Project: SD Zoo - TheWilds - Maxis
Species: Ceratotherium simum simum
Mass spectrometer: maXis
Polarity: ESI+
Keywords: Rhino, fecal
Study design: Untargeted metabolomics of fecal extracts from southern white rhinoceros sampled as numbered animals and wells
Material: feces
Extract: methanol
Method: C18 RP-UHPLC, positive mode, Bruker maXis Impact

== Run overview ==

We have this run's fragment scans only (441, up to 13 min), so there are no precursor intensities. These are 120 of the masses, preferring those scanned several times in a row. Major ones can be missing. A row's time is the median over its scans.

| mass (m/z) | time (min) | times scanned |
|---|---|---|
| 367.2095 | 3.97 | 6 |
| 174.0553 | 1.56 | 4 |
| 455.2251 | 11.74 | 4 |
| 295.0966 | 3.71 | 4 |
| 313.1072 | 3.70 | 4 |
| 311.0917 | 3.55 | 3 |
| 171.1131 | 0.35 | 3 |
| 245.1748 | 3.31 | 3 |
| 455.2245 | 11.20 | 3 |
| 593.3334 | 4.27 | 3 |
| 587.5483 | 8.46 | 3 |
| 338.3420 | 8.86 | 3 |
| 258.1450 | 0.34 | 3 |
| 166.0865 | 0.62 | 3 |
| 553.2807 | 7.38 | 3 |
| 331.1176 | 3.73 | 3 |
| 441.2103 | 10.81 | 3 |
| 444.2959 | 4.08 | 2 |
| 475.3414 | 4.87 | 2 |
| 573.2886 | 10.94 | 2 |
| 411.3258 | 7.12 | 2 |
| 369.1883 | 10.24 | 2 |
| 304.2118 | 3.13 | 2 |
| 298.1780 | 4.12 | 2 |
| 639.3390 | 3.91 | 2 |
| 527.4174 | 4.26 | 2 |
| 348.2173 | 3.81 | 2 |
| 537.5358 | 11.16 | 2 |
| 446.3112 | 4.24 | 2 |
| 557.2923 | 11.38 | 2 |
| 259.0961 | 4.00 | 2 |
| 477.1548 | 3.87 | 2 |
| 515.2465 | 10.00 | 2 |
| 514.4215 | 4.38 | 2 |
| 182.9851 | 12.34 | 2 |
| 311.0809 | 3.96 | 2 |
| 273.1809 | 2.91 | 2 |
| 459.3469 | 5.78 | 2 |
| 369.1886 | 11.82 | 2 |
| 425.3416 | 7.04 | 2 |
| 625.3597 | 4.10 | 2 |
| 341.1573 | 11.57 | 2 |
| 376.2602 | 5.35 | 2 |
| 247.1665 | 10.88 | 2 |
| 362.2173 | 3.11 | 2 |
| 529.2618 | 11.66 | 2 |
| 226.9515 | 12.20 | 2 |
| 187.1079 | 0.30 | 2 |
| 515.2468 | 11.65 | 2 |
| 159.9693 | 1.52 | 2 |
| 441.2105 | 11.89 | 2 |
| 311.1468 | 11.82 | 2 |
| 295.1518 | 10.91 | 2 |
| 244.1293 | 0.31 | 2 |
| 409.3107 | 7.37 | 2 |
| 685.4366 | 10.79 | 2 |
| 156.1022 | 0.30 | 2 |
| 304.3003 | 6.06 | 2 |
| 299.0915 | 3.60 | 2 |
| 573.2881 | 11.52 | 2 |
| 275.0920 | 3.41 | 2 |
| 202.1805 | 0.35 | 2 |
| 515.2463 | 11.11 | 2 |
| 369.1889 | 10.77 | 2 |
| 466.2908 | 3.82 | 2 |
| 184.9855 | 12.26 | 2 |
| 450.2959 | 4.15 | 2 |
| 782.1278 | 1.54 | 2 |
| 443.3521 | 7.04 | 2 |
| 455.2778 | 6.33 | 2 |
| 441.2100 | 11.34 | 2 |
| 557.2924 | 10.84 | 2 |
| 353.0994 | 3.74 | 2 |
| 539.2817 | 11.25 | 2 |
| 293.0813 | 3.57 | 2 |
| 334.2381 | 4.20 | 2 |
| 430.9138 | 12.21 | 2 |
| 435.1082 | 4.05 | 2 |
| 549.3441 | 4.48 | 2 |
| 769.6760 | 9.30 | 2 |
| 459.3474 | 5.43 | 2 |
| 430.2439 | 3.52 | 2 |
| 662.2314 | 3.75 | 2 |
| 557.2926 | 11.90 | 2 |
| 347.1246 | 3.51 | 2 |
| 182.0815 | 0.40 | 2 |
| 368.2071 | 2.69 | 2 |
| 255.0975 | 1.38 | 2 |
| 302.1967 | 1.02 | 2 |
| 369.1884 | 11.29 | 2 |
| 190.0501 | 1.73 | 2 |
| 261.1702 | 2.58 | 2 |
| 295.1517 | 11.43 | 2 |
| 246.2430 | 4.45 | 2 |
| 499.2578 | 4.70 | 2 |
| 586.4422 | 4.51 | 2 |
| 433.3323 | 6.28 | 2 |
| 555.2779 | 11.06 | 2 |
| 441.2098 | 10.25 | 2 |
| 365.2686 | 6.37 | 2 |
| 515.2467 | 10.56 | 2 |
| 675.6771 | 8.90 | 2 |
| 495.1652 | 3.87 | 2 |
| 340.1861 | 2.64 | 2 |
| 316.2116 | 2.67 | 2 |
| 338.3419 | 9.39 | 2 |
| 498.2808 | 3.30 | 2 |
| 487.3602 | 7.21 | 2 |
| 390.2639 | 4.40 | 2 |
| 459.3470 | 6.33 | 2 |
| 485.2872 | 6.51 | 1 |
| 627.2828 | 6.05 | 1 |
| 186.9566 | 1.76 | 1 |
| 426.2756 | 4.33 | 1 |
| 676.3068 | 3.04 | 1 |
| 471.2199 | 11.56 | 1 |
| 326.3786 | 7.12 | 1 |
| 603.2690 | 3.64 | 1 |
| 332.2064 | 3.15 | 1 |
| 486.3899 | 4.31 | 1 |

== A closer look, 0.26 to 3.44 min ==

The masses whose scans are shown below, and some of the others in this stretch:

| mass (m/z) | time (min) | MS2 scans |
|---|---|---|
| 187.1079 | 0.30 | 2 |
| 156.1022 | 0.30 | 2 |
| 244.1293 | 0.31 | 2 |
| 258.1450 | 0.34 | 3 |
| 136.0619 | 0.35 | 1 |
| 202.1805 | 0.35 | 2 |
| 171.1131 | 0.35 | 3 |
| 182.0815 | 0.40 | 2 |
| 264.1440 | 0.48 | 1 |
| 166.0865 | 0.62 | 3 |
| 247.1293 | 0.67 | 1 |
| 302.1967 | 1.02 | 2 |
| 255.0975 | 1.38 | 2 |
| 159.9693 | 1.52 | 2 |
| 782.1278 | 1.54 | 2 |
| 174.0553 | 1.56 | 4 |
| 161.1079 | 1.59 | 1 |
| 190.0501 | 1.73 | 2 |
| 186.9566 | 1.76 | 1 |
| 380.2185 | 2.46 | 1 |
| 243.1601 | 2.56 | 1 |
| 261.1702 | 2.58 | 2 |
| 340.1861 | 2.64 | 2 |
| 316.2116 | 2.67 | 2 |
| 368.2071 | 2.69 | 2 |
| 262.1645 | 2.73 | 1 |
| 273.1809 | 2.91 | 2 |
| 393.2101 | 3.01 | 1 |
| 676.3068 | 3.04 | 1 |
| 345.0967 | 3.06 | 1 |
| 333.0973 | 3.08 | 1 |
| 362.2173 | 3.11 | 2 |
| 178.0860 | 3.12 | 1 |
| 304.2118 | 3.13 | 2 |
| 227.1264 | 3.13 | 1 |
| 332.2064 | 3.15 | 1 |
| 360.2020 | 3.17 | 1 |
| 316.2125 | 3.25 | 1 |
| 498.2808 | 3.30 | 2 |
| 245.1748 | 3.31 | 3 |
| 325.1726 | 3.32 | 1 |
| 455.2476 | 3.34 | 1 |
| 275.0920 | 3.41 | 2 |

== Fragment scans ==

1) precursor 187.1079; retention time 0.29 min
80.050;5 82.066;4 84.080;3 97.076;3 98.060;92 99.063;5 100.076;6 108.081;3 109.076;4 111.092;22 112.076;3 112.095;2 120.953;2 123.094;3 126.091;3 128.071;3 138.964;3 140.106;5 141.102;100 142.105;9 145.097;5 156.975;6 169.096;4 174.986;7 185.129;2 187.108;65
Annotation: The ion is C8H15N2O3+.
Assigned peaks: 187.108: precursor; 145.097: C6H13N2O2+ (loss of C2H2O); 141.102: C7H13N2O+ (loss of CH2O2); 111.092: C6H11N2+ (loss of C2H4O3); 100.076: C5H10NO+ (loss of C3H5NO2); 98.060: C5H8NO+ (loss of C3H7NO2); 82.066: C5H8N+ (loss of C3H7NO3); 80.050: C5H6N+ (loss of C3H9NO3)

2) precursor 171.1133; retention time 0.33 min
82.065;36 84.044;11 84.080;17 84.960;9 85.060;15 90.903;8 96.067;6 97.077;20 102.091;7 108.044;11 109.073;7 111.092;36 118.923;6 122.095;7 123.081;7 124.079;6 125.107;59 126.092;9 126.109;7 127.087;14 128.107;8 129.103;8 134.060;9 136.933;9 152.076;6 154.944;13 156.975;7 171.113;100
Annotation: The ion is C8H15N2O2+.
Assigned peaks: 171.113: precursor; 129.103: C6H13N2O+ (loss of C2H2O); 128.107: C7H14NO+ (loss of HNCO); 127.087: C6H11N2O+ (loss of C2H4O); 126.092: C7H12NO+ (loss of CH3NO); 125.107: C7H13N2+ (loss of CH2O2); 111.092: C6H11N2+ (loss of C2H4O2); 108.044: C6H6NO+; 102.091: C5H12NO+ (loss of C3H3NO); 97.077: C5H9N2+ (loss of C3H6O2); 84.080: C5H10N+ (loss of C3H5NO2); 84.044: C4H6NO+ (loss of C4H9NO); 82.065: C5H8N+ (loss of C3H7NO2)

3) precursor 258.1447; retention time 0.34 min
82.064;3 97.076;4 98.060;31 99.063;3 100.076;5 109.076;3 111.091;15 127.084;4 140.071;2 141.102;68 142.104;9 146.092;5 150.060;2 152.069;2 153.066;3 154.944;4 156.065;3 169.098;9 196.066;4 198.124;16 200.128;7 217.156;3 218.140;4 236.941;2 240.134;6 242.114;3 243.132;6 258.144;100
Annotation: Ion formula probably C11H20N3O4+.
Assigned peaks: 258.144: precursor; 242.114: C10H16N3O4+ (loss of CH4); 240.134: C11H18N3O3+ (loss of H2O); 200.128: C10H18NO3+ (loss of CH2N2O); 198.124: C9H16N3O2+ (loss of C2H4O2); 169.098: C8H13N2O2+ (loss of C3H7NO2); 146.092: C5H12N3O2+ (loss of C6H8O2); 141.102: C7H13N2O+ (loss of C4H7NO3); 111.091: C6H11N2+ (loss of C5H9NO4); 109.076: C6H9N2+ (loss of C5H11NO4); 100.076: C5H10NO+ (loss of C6H10N2O3); 98.060: C5H8NO+ (loss of C6H12N2O3); 97.076: C5H9N2+ (loss of C6H11NO4)

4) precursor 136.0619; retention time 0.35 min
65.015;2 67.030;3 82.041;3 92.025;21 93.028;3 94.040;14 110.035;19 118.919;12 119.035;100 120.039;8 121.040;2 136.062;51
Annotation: The ion is C5H6N5+. Likely class: Imidazopyrimidines.
Assigned peaks: 136.062: precursor; 119.035: C5H3N4+ (loss of NH3); 94.040: C4H4N3+ (loss of CH2N2); 92.025: C4H2N3+ (loss of CH4N2)

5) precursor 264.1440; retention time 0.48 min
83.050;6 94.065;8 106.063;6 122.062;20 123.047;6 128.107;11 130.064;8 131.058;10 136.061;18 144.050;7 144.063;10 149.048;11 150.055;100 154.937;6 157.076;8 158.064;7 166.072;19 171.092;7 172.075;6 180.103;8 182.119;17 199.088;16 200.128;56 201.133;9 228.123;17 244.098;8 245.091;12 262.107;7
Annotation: Ion formula probably C11H22NO6+.
Assigned peaks: 228.123: C11H18NO4+ (loss of 2 H2O); 200.128: C10H18NO3+ (loss of CH2O2 + H2O); 182.119: C10H16NO2+; 166.072: C5H12NO5+ (loss of C6H10O); 150.055: C8H8NO2+; 149.048: C8H7NO2+•; 136.061: C4H10NO4+ (loss of C7H12O2); 130.064: C9H8N+; 128.107: C7H14NO+ (loss of C4H8O5); 94.065: C6H8N+; 83.050: C5H7O+ (loss of C6H15NO5)

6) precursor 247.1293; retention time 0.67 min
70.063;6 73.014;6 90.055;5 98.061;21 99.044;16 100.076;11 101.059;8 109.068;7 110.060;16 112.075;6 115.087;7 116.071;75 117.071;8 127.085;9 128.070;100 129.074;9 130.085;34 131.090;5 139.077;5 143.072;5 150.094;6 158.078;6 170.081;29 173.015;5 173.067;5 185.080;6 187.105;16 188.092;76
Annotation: Ion formula probably C10H19N2O5+. Likely class: Carboxylic acids and derivatives.
Assigned peaks: 188.092: C8H14NO4+ (loss of C2H5NO); 170.081: C8H12NO3+ (loss of C2H7NO2); 128.070: C6H10NO2+ (loss of C4H9NO3); 117.071: C9H9+; 116.071: C5H10NO2+ (loss of C5H9NO3); 115.087: C5H11N2O+ (loss of C5H8O4); 110.060: C6H8NO+ (loss of C4H11NO4); 100.076: C5H10NO+ (loss of C5H9NO4); 99.044: C5H7O2+ (loss of C5H12N2O3); 90.055: C3H8NO2+ (loss of C7H11NO3)

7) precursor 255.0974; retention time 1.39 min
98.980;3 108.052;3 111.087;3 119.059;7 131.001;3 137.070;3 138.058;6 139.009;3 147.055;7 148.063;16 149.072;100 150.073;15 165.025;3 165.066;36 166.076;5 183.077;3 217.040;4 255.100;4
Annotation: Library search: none. Ranked ion formulas (unconfirmed): C11H15N2O5+ 0.51. Under C11H15N2O5+: peaks explained: 165.066 C8H9N2O2+, 149.072 C8H9N2O+, 147.055 C8H7N2O+.

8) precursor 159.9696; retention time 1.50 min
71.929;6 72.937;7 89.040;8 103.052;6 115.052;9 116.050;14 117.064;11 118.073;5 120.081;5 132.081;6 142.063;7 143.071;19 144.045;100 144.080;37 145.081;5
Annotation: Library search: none. No confident formula.

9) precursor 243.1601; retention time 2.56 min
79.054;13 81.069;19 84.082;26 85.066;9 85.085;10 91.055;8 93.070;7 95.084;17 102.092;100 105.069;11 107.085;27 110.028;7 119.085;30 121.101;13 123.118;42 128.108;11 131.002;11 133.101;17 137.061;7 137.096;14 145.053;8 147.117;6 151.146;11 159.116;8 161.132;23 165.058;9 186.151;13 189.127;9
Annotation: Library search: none. No confident formula. Small ions: 137.096 C9H13O+, 123.118 C9H15+, 121.101 C9H13+, 93.070 C7H9+, 81.069 C6H9+, 79.054 C6H7+.

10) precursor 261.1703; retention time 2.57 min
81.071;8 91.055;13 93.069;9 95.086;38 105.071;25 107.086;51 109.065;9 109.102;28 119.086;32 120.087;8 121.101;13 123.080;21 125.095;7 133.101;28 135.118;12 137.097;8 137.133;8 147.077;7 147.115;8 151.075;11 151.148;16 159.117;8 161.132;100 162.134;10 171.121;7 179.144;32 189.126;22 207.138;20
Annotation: Likely formula C13H24O5 ([M+H]+, ion C13H25O5+).
Assigned peaks: 207.138: C13H19O2+ (loss of 3 H2O); 161.132: C12H17+; 159.117: C12H15+; 151.148: C11H19+ (loss of C2H6O5); 137.133: C10H17+ (loss of C3H8O5); 137.097: C9H13O+; 135.118: C10H15+; 133.101: C10H13+; 121.101: C9H13+; 119.086: C9H11+; 109.102: C8H13+ (loss of C5H12O5); 109.065: C7H9O+; 107.086: C8H11+; 95.086: C7H11+ (loss of C6H14O5); 91.055: C7H7+; 81.071: C6H9+ (loss of C7H16O5)

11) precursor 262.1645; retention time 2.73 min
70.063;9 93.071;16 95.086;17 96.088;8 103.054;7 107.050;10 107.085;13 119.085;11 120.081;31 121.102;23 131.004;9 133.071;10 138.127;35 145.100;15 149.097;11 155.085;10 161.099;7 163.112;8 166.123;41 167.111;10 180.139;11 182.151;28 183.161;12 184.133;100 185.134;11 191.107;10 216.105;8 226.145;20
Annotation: Likely formula C12H23NO5 ([M+H]+, ion C12H24NO5+).
Assigned peaks: 226.145: C12H20NO3+ (loss of 2 H2O); 191.107: C12H15O2+; 184.133: C10H18NO2+ (loss of C2H6O3); 180.139: C11H18NO+; 166.123: C10H16NO+; 163.112: C11H15O+; 149.097: C10H13O+; 138.127: C9H16N+ (loss of C3H8O5); 121.102: C9H13+; 120.081: C8H10N+; 119.085: C9H11+; 107.050: C7H7O+; 103.054: C8H7+; 95.086: C7H11+ (loss of C5H13NO5); 93.071: C7H9+

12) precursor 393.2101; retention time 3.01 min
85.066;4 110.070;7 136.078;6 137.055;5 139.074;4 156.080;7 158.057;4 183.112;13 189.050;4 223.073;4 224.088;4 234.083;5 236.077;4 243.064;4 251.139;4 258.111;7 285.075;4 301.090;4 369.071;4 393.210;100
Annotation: The ion is C16H34NaO9+. Another ion of the same compound would help confirm this.

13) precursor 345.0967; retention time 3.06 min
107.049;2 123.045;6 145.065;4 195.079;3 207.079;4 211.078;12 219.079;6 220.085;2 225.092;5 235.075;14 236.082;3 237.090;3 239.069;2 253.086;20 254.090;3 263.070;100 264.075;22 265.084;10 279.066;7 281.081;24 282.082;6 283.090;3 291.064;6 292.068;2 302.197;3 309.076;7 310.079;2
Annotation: Likely formula C18H16O7 ([M+H]+, ion C18H17O7+).
Assigned peaks: 309.076: C18H13O5+ (loss of 2 H2O); 291.064: C18H11O4+ (loss of 3 H2O); 281.081: C17H13O4+ (loss of CH2O2 + H2O); 279.066: C17H11O4+; 263.070: C17H11O3+; 253.086: C16H13O3+ (loss of C2H4O4); 235.075: C16H11O2+ (loss of C2H6O5); 225.092: C15H13O2+ (loss of C3H4O5)

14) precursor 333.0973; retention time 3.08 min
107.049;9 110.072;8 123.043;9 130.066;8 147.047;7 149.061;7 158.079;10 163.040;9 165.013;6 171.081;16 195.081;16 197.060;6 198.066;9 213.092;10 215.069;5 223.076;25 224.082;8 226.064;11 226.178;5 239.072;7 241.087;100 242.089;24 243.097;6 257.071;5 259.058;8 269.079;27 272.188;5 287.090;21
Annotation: Ion formula probably C17H17O7+. This scan alone may not settle the call.
Assigned peaks: 241.087: C15H13O3+ (loss of C2H4O4); 226.064: C14H10O3+•; 223.076: C15H11O2+ (loss of C2H6O5); 213.092: C14H13O2+ (loss of C3H4O5); 197.060: C13H9O2+ (loss of C4H8O5); 195.081: C14H11O+ (loss of C3H6O6); 171.081: C12H11O+ (loss of C5H6O6); 163.040: C9H7O3+ (loss of C8H10O4); 107.049: C7H7O+

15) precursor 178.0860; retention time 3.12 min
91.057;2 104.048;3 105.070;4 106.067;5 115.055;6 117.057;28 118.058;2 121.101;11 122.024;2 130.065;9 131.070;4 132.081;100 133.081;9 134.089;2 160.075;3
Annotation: Likely formula C10H11NO2 ([M+H]+, ion C10H12NO2+).
Assigned peaks: 132.081: C9H10N+ (loss of CH2O2); 130.065: C9H8N+ (loss of CH4O2); 117.057: C8H7N+•; 115.055: C9H7+ (loss of CH5NO2); 105.070: C8H9+ (loss of C2H3NO2)
Candidates for C10H11NO2 [M+H]+, with the chance of each: 0.44 1,2,3,4-tetrahydroquinoline-2-carboxylic acid, O=C(O)C1CCc2ccccc2N1; 0.04 1,2,3,4-tetrahydroquinolin-2-yl formate, O=COC1CCc2ccccc2N1; 0.52 something else

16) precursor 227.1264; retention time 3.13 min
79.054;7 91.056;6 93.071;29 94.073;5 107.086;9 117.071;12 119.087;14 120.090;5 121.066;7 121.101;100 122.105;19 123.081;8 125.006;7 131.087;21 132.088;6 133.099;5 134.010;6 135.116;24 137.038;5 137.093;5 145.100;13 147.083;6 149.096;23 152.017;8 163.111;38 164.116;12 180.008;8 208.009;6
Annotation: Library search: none. No confident formula. Losses from the precursor: CH2O2 + H2O to 163.111. Small ions: 123.081 C8H11O+, 121.101 C9H13+, 107.086 C8H11+, 79.054 C6H7+.

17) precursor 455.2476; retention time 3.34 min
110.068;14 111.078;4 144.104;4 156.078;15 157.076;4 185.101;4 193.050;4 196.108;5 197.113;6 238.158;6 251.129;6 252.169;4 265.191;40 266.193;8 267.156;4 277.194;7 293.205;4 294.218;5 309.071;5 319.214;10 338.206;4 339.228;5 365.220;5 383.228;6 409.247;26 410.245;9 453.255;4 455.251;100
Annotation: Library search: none. No confident formula. Losses from the precursor: C8H13NO5 to 252.169. Small ions: 157.076 C10H9N2+.

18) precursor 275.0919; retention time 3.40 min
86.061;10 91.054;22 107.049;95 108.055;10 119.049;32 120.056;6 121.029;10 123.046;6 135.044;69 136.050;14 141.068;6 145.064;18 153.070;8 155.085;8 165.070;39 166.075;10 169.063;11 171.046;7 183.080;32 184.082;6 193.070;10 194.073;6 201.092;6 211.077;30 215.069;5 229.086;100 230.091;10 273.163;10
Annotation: Likely formula C15H14O5 ([M+H]+, ion C15H15O5+). Likely class: Stilbenes.
Assigned peaks: 229.086: C14H13O3+ (loss of CH2O2); 211.077: C14H11O2+ (loss of CH2O2 + H2O); 201.092: C13H13O2+ (loss of C2H2O3); 183.080: C13H11O+ (loss of C2H4O4); 165.070: C13H9+ (loss of C2H6O5); 155.085: C12H11+ (loss of C3H4O5); 153.070: C12H9+ (loss of C3H6O5); 145.064: C10H9O+ (loss of C5H6O4); 135.044: C8H7O2+ (loss of C7H8O3); 121.029: C7H5O2+ (loss of C8H10O3); 119.049: C8H7O+ (loss of C7H8O4); 107.049: C7H7O+ (loss of C8H8O4); 91.054: C7H7+ (loss of C8H8O5)
Candidates for C15H14O5 [M+H]+, with the chance of each: 0.06 O=C(O)C(Cc1ccc(O)cc1)c1cc(O)cc(O)c1 (in silico); 0.03 3-(2,4-dihydroxyphenyl)-2-(4-hydroxyphenyl)propanoic acid, O=C(O)C(Cc1ccc(O)cc1O)c1ccc(O)cc1; 0.03 O=C(O)C(Cc1cccc(O)c1)c1cc(O)cc(O)c1 (in silico); 0.88 something else

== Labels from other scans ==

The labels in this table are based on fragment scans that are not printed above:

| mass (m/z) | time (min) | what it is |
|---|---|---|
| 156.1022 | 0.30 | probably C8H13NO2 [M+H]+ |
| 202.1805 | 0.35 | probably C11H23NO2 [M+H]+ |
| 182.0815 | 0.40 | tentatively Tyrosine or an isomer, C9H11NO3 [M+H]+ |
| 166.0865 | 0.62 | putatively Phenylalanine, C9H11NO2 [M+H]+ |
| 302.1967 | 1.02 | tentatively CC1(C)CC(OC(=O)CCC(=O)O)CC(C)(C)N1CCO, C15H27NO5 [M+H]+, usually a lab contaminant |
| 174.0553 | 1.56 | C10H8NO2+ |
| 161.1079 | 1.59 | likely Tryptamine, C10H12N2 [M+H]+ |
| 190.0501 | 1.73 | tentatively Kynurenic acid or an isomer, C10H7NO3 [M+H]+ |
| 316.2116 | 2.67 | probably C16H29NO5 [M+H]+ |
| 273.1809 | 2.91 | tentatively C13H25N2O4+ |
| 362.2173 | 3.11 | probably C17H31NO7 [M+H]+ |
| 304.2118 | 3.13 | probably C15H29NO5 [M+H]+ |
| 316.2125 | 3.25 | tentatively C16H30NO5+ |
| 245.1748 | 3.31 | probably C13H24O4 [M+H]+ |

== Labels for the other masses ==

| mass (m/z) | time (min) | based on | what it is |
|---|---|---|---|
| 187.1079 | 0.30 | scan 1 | C8H15N2O3+ |
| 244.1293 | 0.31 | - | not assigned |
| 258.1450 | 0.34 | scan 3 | tentatively C11H20N3O4+ |
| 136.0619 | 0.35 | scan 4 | C5H6N5+ |
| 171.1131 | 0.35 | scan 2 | C8H15N2O2+ |
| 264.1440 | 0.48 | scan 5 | tentatively C11H22NO6+ |
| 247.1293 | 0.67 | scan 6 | tentatively C10H19N2O5+ |
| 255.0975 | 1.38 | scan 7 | not assigned |
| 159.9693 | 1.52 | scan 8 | not assigned |
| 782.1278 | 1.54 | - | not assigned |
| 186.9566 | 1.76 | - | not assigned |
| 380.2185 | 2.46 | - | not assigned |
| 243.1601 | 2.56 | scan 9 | not assigned |
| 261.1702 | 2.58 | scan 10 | probably C13H24O5 [M+H]+ |
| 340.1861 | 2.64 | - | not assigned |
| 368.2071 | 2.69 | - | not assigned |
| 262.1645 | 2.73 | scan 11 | probably C12H23NO5 [M+H]+ |
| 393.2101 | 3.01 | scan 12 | probably C16H34NaO9+ |
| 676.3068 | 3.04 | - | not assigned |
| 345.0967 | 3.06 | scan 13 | probably C18H16O7 [M+H]+ |
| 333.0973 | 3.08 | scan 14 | tentatively C17H17O7+ |
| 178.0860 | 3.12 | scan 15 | probably C10H11NO2 [M+H]+ |
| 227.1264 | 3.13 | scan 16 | not assigned |
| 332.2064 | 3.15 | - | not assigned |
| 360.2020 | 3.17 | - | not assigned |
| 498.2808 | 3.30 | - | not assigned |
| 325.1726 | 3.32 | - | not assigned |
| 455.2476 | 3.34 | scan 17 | not assigned |
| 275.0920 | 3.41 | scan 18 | probably C15H14O5 [M+H]+ |